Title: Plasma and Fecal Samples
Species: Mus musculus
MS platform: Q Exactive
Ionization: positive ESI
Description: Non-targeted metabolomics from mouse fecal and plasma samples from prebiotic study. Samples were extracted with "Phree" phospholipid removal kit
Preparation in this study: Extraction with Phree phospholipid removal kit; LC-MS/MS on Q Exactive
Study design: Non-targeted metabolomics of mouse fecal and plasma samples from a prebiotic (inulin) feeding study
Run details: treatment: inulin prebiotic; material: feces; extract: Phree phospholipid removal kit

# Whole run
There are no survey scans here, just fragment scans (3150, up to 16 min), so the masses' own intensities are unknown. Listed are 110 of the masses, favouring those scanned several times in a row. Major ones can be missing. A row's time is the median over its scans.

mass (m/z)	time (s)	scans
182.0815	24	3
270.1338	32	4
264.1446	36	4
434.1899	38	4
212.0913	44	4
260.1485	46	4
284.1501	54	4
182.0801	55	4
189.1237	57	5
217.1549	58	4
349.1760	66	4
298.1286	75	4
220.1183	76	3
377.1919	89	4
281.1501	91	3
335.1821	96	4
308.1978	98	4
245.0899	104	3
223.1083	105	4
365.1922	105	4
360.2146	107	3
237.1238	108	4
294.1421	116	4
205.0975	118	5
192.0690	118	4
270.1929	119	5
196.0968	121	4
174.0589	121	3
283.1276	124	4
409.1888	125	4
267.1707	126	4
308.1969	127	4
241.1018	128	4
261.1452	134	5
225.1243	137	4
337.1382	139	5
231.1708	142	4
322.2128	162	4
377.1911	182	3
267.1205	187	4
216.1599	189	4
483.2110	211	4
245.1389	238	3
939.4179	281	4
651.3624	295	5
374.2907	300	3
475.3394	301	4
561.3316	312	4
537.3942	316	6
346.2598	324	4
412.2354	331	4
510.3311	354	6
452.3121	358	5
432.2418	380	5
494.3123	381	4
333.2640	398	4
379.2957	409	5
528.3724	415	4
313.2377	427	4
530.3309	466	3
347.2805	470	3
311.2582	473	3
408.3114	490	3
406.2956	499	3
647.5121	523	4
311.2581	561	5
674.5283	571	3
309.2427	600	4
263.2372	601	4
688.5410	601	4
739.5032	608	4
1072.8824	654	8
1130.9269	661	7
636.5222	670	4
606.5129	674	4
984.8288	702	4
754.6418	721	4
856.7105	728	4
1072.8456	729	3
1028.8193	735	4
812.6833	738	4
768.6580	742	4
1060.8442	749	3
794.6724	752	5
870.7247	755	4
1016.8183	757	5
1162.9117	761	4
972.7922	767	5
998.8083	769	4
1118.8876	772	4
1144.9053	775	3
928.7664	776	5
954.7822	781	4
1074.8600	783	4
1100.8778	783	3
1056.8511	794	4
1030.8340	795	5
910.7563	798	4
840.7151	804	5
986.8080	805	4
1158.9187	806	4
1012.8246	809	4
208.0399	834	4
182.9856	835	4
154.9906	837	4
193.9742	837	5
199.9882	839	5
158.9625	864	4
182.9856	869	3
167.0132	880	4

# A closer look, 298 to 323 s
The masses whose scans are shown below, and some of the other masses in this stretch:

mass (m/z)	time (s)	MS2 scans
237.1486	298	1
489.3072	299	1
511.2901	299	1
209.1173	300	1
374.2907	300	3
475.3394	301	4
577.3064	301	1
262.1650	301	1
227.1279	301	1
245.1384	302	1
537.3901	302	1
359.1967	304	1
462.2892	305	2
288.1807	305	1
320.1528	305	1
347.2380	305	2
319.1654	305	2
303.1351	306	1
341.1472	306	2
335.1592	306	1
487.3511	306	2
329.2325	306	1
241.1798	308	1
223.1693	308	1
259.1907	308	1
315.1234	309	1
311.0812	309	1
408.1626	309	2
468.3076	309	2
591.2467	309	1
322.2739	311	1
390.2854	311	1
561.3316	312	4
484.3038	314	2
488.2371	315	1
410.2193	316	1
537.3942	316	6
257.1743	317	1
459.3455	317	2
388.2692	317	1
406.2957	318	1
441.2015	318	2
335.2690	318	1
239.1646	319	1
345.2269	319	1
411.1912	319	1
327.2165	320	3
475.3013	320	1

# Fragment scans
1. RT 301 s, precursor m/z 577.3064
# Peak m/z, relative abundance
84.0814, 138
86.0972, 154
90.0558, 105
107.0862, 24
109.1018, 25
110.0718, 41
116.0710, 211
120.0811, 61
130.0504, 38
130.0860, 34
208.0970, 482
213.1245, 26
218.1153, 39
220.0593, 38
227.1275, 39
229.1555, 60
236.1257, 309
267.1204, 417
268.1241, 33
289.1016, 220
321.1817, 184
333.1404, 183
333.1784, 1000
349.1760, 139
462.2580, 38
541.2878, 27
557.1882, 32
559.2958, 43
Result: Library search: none. Ranked ion formulas (unconfirmed): C29H45N4O6S+ 0.18. Low-mass fragments fit 120.0811 C8H10N+, 116.0710 C5H10NO2+, 90.0558 C3H8NO2+, 86.0972 C5H12N+, 84.0814 C5H10N+.

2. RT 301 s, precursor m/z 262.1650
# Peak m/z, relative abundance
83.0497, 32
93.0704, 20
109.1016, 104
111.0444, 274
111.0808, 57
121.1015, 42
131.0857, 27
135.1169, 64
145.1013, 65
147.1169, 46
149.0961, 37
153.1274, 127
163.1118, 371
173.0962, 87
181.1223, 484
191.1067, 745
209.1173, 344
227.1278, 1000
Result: Ion C12H24NO5+, likely [M+NH4]+ of C12H20O5; structure open. Estimated probability 0.99.
Assigned peaks: 109.1016 C8H13+; 111.0444 C6H7O2+; 111.0808 C7H11O+; 121.1015 C9H13+; 135.1169 C10H15+; 145.1013 C11H13+; 147.1169 C11H15+; 153.1274 C10H17O+; 163.1118 C11H15O+; 173.0962 C12H13O+; 181.1223 C11H17O2+; 191.1067 C12H15O2+; 209.1173 C12H17O3+ loss of 2 H2O + NH3; 227.1278 C12H19O4+ loss of H2O + NH3

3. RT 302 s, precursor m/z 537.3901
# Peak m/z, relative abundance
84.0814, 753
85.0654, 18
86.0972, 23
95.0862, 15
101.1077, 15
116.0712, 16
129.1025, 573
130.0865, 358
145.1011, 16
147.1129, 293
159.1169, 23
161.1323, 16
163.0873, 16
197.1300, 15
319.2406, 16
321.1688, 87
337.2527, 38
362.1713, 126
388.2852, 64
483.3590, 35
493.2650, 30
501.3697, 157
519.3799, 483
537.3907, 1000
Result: Ion C30H53N2O6+, likely [M+H]+ of C30H52N2O6; structure open. Estimated probability 0.95. Class: Steroids and steroid derivatives.
Chance of each structure for C30H52N2O6 [M+H]+: Lys-bMCA, CC(CCC(=O)NC(CCCCN)C(=O)O)C1CCC2C3C(O)C(O)C4CC(O)CCC4(C)C3CCC12C (in silico) 7%; Lys-CA, CC(CCC(=O)NC(CCCCN)C(=O)O)C1CCC2C3C(O)CC4CC(O)CCC4(C)C3CC(O)C12C 5%; something else 88%
Assigned peaks: 84.0814 C5H10N+; 129.1025 C6H13N2O+; 130.0865 C6H12NO2+; 147.1129 C6H15N2O2+; 321.1688 C18H25O5+; 388.2852 C24H38NO3+; 483.3590 C30H47N2O3+ loss of 3 H2O; 501.3697 C30H49N2O4+ loss of 2 H2O; 519.3799 C30H51N2O5+ loss of H2O; 537.3907 precursor

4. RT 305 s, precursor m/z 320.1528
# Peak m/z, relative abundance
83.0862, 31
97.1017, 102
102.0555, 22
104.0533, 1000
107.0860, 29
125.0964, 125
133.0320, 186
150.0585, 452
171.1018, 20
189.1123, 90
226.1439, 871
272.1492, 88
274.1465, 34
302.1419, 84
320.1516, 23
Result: Ion C14H26NO5S+, likely [M+H]+ of C14H25NO5S; structure open. Estimated probability 1.00. Class: Carboxylic acids and derivatives.
Chance of each structure for C14H25NO5S [M+H]+: CSCCC(NC(=O)CCCCCCCC(=O)O)C(=O)O (in silico) 22%; something else 78%
Assigned peaks: 97.1017 C7H13+; 104.0533 C4H10NS+; 125.0964 C8H13O+; 133.0320 C5H9O2S+; 150.0585 C5H12NO2S+; 189.1123 C9H17O4+; 226.1439 C12H20NO3+ loss of C2H6O2S; 272.1492 C13H22NO5+ loss of CH4S; 302.1419 C14H24NO4S+ loss of H2O; 320.1516 precursor

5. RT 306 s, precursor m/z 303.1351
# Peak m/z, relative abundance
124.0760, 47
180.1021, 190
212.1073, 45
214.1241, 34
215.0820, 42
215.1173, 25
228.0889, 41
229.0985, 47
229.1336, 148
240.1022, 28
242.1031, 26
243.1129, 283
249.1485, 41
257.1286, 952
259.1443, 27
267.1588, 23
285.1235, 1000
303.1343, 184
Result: Ion formula C16H19N2O4+; adduct and structure open. Estimated probability 1.00.
Assigned peaks: 124.0760 C7H10NO+; 180.1021 C10H14NO2+; 212.1073 C14H14NO+ loss of C2H5NO3; 215.0820 C12H11N2O2+ loss of C4H8O2; 229.0985 C13H13N2O2+ loss of C3H6O2; 229.1336 C14H17N2O+ loss of C2H2O3; 243.1129 C14H15N2O2+ loss of C2H4O2; 257.1286 C15H17N2O2+ loss of CH2O2; 285.1235 C16H17N2O3+ loss of H2O; 303.1343 precursor

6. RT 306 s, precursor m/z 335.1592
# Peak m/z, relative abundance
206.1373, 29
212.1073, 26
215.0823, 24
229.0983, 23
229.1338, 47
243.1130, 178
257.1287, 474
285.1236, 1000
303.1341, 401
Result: Ion C17H23N2O5+, likely [M+H]+ of C17H22N2O5; structure open. Estimated probability 0.93.
Assigned peaks: 229.1338 C14H17N2O+; 243.1130 C14H15N2O2+ loss of C3H8O3; 257.1287 C15H17N2O2+ loss of C2H6O3; 285.1236 C16H17N2O3+; 303.1341 C16H19N2O4+ loss of CH4O

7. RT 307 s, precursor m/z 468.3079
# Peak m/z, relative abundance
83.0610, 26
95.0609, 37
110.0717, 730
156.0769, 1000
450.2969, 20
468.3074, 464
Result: Ion formula C24H42N3O6+; adduct and structure open. Estimated probability 1.00. Class: Carboxylic acids and derivatives.
Assigned peaks: 110.0717 C5H8N3+; 156.0769 C6H10N3O2+; 468.3074 precursor

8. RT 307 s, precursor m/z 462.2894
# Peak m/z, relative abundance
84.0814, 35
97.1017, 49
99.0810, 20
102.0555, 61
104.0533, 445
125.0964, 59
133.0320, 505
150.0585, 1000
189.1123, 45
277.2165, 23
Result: Best ion formula, uncertain: C23H44NO6S+. Estimated probability 0.72.
Assigned peaks: 97.1017 C7H13+; 102.0555 C4H8NO2+; 104.0533 C4H10NS+; 125.0964 C8H13O+; 133.0320 C5H9O2S+; 150.0585 C5H12NO2S+; 189.1123 C9H17O4+

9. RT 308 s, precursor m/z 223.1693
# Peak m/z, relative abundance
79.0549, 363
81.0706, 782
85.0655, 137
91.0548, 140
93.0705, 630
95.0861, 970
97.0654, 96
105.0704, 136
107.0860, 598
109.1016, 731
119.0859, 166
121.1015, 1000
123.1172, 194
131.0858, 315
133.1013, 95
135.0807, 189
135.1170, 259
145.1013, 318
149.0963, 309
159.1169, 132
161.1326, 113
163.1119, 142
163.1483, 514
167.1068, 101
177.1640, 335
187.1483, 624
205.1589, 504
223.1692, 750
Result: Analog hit: FA 18:3 | [M+H]+ | delta -56.0626 | -C4H8. So [M+H]+ of C14H22O2. Probably C4H8 fewer (shorter chain); the site is not known. The scaffold is a hypothesis.
Assigned peaks: 79.0549 C6H7+; 81.0706 C6H9+; 85.0655 C5H9O+; 91.0548 C7H7+; 93.0705 C7H9+; 95.0861 C7H11+; 97.0654 C6H9O+; 105.0704 C8H9+; 107.0860 C8H11+; 109.1016 C8H13+; 119.0859 C9H11+; 121.1015 C9H13+; 123.1172 C9H15+; 133.1013 C10H13+ loss of C4H10O2; 135.0807 C9H11O+ loss of C5H12O; 135.1170 C10H15+ loss of C4H8O2; 145.1013 C11H13+; 149.0963 C10H13O+ loss of C4H10O; 159.1169 C12H15+; 161.1326 C12H17+ loss of C2H6O2; 163.1119 C11H15O+ loss of C3H8O; 163.1483 C12H19+ loss of C2H4O2; 167.1068 C10H15O2+ loss of C4H8; 177.1640 C13H21+ loss of CH2O2; 187.1483 C14H19+ loss of 2 H2O; 205.1589 C14H21O+ loss of H2O; 223.1692 precursor

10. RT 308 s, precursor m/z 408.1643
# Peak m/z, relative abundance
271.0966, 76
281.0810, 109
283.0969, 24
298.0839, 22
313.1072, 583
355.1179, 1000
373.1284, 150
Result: Ion C20H26NO8+, likely [M+NH4]+ of C20H22O8; structure open. Estimated probability 0.98.
Chance of each structure for C20H22O8 [M+NH4]+: COc1cc(CCC(=O)O)cc(-c2cc(CCC(=O)O)cc(OC)c2O)c1O 19%; something else 81%
Assigned peaks: 271.0966 C16H15O4+; 281.0810 C17H13O4+; 313.1072 C18H17O5+; 355.1179 C20H19O6+ loss of 2 H2O + NH3; 373.1284 C20H21O7+ loss of H2O + NH3

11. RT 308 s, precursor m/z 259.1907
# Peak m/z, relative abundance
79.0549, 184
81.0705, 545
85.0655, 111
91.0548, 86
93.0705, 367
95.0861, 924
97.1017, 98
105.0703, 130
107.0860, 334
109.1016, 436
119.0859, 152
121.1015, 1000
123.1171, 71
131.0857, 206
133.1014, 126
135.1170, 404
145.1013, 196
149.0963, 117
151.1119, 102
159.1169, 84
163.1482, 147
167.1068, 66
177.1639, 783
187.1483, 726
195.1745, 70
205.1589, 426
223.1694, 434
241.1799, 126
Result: Ion C14H27O4+, likely [M+H]+ of C14H26O4; structure open. Estimated probability 0.89.
Assigned peaks: 79.0549 C6H7+; 81.0705 C6H9+; 85.0655 C5H9O+; 91.0548 C7H7+; 93.0705 C7H9+; 95.0861 C7H11+; 97.1017 C7H13+; 105.0703 C8H9+; 107.0860 C8H11+; 109.1016 C8H13+; 119.0859 C9H11+; 121.1015 C9H13+; 123.1171 C9H15+; 131.0857 C10H11+; 133.1014 C10H13+; 135.1170 C10H15+; 145.1013 C11H13+; 159.1169 C12H15+; 163.1482 C12H19+; 177.1639 C13H21+; 187.1483 C14H19+; 195.1745 C13H23O+ loss of CH2O2 + H2O; 205.1589 C14H21O+ loss of 3 H2O; 223.1694 C14H23O2+ loss of 2 H2O; 241.1799 C14H25O3+ loss of H2O

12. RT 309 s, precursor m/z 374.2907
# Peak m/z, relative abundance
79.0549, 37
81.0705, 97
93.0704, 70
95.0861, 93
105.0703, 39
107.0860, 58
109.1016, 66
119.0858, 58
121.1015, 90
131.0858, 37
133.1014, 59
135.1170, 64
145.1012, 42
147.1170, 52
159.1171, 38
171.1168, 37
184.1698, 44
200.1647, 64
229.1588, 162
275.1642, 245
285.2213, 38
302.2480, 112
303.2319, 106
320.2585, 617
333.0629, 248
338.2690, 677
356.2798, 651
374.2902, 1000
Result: Ion C20H40NO5+, likely [M+H]+ of C20H39NO5; structure open. Estimated probability 0.83.
Assigned peaks: 79.0549 C6H7+; 81.0705 C6H9+; 93.0704 C7H9+; 95.0861 C7H11+; 105.0703 C8H9+; 107.0860 C8H11+; 109.1016 C8H13+; 119.0858 C9H11+; 121.1015 C9H13+; 131.0858 C10H11+; 133.1014 C10H13+; 135.1170 C10H15+; 145.1012 C11H13+; 147.1170 C11H15+; 159.1171 C12H15+; 171.1168 C13H15+; 184.1698 C11H22NO+; 200.1647 C11H22NO2+; 285.2213 C20H29O+; 302.2480 C20H32NO+; 303.2319 C20H31O2+; 320.2585 C20H34NO2+ loss of 3 H2O; 338.2690 C20H36NO3+ loss of 2 H2O; 356.2798 C20H38NO4+ loss of H2O; 374.2902 precursor

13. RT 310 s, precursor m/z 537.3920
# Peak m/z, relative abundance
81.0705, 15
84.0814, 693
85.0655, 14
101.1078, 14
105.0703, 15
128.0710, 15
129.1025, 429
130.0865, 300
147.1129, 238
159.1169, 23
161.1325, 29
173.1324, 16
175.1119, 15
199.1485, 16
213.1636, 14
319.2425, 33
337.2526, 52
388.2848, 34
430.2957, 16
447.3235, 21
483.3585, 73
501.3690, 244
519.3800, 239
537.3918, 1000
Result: Ion C30H53N2O6+, likely [M+H]+ of C30H52N2O6; structure open. Estimated probability 0.96. Class: Steroids and steroid derivatives.
Chance of each structure for C30H52N2O6 [M+H]+: Lys-bMCA, CC(CCC(=O)NC(CCCCN)C(=O)O)C1CCC2C3C(O)C(O)C4CC(O)CCC4(C)C3CCC12C (in silico) 7%; Lys-CA, CC(CCC(=O)NC(CCCCN)C(=O)O)C1CCC2C3C(O)CC4CC(O)CCC4(C)C3CC(O)C12C 5%; something else 88%
Assigned peaks: 84.0814 C5H10N+; 129.1025 C6H13N2O+; 130.0865 C6H12NO2+; 147.1129 C6H15N2O2+; 161.1325 C12H17+; 388.2848 C24H38NO3+; 483.3585 C30H47N2O3+ loss of 3 H2O; 501.3690 C30H49N2O4+ loss of 2 H2O; 519.3800 C30H51N2O5+ loss of H2O; 537.3918 precursor

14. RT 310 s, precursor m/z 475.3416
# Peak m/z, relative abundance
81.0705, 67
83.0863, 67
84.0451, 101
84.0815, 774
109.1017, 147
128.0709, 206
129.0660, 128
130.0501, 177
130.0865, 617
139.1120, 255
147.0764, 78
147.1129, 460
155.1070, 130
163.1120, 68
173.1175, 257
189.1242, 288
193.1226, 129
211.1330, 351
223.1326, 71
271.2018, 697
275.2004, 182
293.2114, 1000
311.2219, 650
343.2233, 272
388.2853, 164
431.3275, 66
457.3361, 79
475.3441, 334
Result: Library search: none. No confident formula. Low-mass fragments fit 147.1129 C6H15N2O2+, 147.0764 C5H11N2O3+, 130.0865 C6H12NO2+, 130.0501 C5H8NO3+, 129.0660 C5H9N2O2+, 128.0709 C6H10NO2+, 109.1017 C8H13+, 84.0815 C5H10N+, 84.0451 C4H6NO+, 83.0863 C6H11+, 81.0705 C6H9+.

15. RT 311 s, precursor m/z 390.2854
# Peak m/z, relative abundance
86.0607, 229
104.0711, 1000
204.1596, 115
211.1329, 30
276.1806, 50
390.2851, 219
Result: Best ion formula, uncertain: C20H40NO6+. Another ion of the same compound would help confirm this. Estimated probability 0.65.
Assigned peaks: 86.0607 C4H8NO+; 104.0711 C4H10NO2+; 204.1596 C10H22NO3+; 276.1806 C13H26NO5+; 390.2851 precursor

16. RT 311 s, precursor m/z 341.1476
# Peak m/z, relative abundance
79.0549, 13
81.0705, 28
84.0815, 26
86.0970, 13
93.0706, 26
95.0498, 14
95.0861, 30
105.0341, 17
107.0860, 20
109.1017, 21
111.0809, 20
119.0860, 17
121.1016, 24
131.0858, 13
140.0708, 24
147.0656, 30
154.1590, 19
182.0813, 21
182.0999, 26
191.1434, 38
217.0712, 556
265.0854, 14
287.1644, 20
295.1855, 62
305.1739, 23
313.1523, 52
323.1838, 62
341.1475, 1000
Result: Best ion formula, uncertain: C17H22N2NaO4+. Estimated probability 0.54.
Assigned peaks: 81.0705 C6H9+; 84.0815 C5H10N+; 93.0706 C7H9+; 95.0861 C7H11+; 121.1016 C9H13+; 140.0708 C7H10NO2+; 147.0656 C6H11O4+; 191.1434 C13H19O+; 217.0712 C10H12NNaO3+•; 313.1523 C16H22N2NaO3+ loss of CO; 341.1475 precursor

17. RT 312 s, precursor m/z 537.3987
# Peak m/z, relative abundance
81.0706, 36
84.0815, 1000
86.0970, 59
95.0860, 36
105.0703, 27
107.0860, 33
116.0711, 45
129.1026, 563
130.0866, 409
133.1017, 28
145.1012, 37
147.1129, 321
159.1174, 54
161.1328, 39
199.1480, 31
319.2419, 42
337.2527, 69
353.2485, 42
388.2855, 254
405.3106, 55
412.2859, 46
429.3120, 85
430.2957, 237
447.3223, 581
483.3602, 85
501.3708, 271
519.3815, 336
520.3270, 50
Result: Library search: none. No confident formula. Low-mass fragments fit 159.1174 C12H15+, 147.1129 C6H15N2O2+, 130.0866 C6H12NO2+, 129.1026 C6H13N2O+, 86.0970 C5H12N+, 84.0815 C5H10N+.

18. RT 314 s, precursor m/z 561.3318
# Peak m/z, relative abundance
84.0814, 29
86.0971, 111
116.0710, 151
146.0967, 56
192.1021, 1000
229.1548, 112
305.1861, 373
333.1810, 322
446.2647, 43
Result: Best ion formula, uncertain: C29H45N4O7+. Estimated probability 0.62.
Assigned peaks: 86.0971 C5H12N+; 116.0710 C5H10NO2+; 146.0967 C10H12N+; 192.1021 C11H14NO2+; 229.1548 C11H21N2O3+; 305.1861 C17H25N2O3+; 333.1810 C18H25N2O4+; 446.2647 C24H36N3O5+

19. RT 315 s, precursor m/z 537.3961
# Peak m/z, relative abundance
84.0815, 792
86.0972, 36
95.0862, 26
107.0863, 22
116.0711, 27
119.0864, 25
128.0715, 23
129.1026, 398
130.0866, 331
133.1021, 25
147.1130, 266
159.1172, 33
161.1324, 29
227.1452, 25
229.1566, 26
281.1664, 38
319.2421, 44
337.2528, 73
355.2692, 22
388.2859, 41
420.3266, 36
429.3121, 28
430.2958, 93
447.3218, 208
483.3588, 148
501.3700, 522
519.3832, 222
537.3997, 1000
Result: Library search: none. No confident formula. Low-mass fragments fit 147.1130 C6H15N2O2+, 130.0866 C6H12NO2+, 129.1026 C6H13N2O+, 84.0815 C5H10N+.

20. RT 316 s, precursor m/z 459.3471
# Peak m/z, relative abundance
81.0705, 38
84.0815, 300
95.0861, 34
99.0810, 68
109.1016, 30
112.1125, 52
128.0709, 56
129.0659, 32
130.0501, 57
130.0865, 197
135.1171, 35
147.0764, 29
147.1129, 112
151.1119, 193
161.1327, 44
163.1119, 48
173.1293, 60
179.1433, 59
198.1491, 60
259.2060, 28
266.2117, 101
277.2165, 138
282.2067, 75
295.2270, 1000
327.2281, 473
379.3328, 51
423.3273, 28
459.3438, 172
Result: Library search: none. No confident formula. Low-mass fragments fit 147.1129 C6H15N2O2+, 130.0501 C5H8NO3+, 128.0709 C6H10NO2+, 112.1125 C7H14N+, 99.0810 C6H11O+, 84.0815 C5H10N+.

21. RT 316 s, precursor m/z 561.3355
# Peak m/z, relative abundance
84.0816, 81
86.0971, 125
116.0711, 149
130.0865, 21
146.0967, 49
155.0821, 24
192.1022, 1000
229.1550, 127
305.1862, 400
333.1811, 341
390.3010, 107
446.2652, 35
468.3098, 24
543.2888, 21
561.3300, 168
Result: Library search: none. Ranked ion formulas (unconfirmed): C31H49N2O5S+ 0.23. Low-mass fragments fit 116.0711 C5H10NO2+, 86.0971 C5H12N+, 84.0816 C5H10N+.

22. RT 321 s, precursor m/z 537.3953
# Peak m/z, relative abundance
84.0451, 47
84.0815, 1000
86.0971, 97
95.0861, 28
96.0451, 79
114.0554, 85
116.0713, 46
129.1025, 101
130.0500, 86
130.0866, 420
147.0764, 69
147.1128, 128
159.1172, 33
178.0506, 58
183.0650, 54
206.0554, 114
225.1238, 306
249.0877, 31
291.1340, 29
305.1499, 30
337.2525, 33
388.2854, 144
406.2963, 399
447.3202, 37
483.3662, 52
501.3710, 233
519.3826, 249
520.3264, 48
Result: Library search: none. No confident formula. Low-mass fragments fit 147.1128 C6H15N2O2+, 147.0764 C5H11N2O3+, 130.0866 C6H12NO2+, 130.0500 C5H8NO3+, 129.1025 C6H13N2O+, 114.0554 C5H8NO2+, 96.0451 C5H6NO+, 86.0971 C5H12N+, 84.0815 C5H10N+.

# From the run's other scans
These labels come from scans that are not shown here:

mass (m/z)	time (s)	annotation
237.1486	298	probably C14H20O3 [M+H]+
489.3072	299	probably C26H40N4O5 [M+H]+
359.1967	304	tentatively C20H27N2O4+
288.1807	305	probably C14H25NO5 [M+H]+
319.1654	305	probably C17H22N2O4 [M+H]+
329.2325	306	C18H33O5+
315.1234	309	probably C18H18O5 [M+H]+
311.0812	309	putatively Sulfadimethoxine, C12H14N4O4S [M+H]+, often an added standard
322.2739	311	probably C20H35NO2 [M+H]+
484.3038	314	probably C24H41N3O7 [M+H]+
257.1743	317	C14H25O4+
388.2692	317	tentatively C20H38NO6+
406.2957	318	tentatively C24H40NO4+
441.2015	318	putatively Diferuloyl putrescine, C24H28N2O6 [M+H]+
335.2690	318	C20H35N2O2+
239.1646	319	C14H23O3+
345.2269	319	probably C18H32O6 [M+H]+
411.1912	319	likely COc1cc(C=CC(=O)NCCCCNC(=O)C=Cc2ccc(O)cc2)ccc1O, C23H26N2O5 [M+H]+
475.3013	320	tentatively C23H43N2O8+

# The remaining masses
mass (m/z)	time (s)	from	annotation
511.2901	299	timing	probably [M+Na]+ of the molecule that gives 489.3072 (C26H40N4O5)
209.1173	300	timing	probably [M+H-2H2O]+ of the molecule that gives 262.1650 (C12H20O5)
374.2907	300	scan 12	probably C20H39NO5 [M+H]+
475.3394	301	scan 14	unassigned
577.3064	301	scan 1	unassigned
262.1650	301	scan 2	probably C12H20O5 [M+NH4]+
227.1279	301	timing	probably [M+H-H2O]+ of the molecule that gives 262.1650 (C12H20O5)
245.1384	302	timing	probably [M+H]+ of the molecule that gives 262.1650 (C12H20O5)
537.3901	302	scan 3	probably C30H52N2O6 [M+H]+
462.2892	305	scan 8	tentatively C23H44NO6S+
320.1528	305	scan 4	probably C14H25NO5S [M+H]+
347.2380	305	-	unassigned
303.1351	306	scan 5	C16H19N2O4+
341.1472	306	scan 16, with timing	probably [M+Na]+ of the molecule that gives 319.1654 (C17H22N2O4)
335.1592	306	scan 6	probably C17H22N2O5 [M+H]+
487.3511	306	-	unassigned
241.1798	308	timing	probably [M+H-H2O]+ of the molecule that gives 259.1907 (C14H26O4)
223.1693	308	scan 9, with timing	probably [M+H-2H2O]+ of the molecule that gives 259.1907 (C14H26O4)
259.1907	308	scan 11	probably C14H26O4 [M+H]+
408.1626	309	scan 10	probably C20H22O8 [M+NH4]+
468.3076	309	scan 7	C24H42N3O6+
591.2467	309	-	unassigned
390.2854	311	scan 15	tentatively C20H40NO6+
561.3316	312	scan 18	tentatively C29H45N4O7+
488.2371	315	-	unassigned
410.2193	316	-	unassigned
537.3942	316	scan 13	probably C30H52N2O6 [M+H]+
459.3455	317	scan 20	unassigned
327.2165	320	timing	probably [M+H-H2O]+ of the molecule that gives 345.2269 (C18H32O6)

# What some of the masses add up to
- At 299 s, 2 masses probably come from one molecule, C26H40N4O5: 489.3072 [M+H]+ and 511.2901 [M+Na]+.
- At 301 s, 4 masses probably come from one molecule, C12H20O5: 262.1650 [M+NH4]+, 245.1384 [M+H]+, 227.1279 [M+H-H2O]+ and 209.1173 [M+H-2H2O]+.
- At 305 s, 2 masses probably come from one molecule, C17H22N2O4: 319.1654 [M+H]+ and 341.1472 [M+Na]+.
- At 308 s, 3 masses probably come from one molecule, C14H26O4: 259.1907 [M+H]+, 241.1798 [M+H-H2O]+ and 223.1693 [M+H-2H2O]+.
- At 319 s, 2 masses probably come from one molecule, C18H32O6: 345.2269 [M+H]+ and 327.2165 [M+H-H2O]+.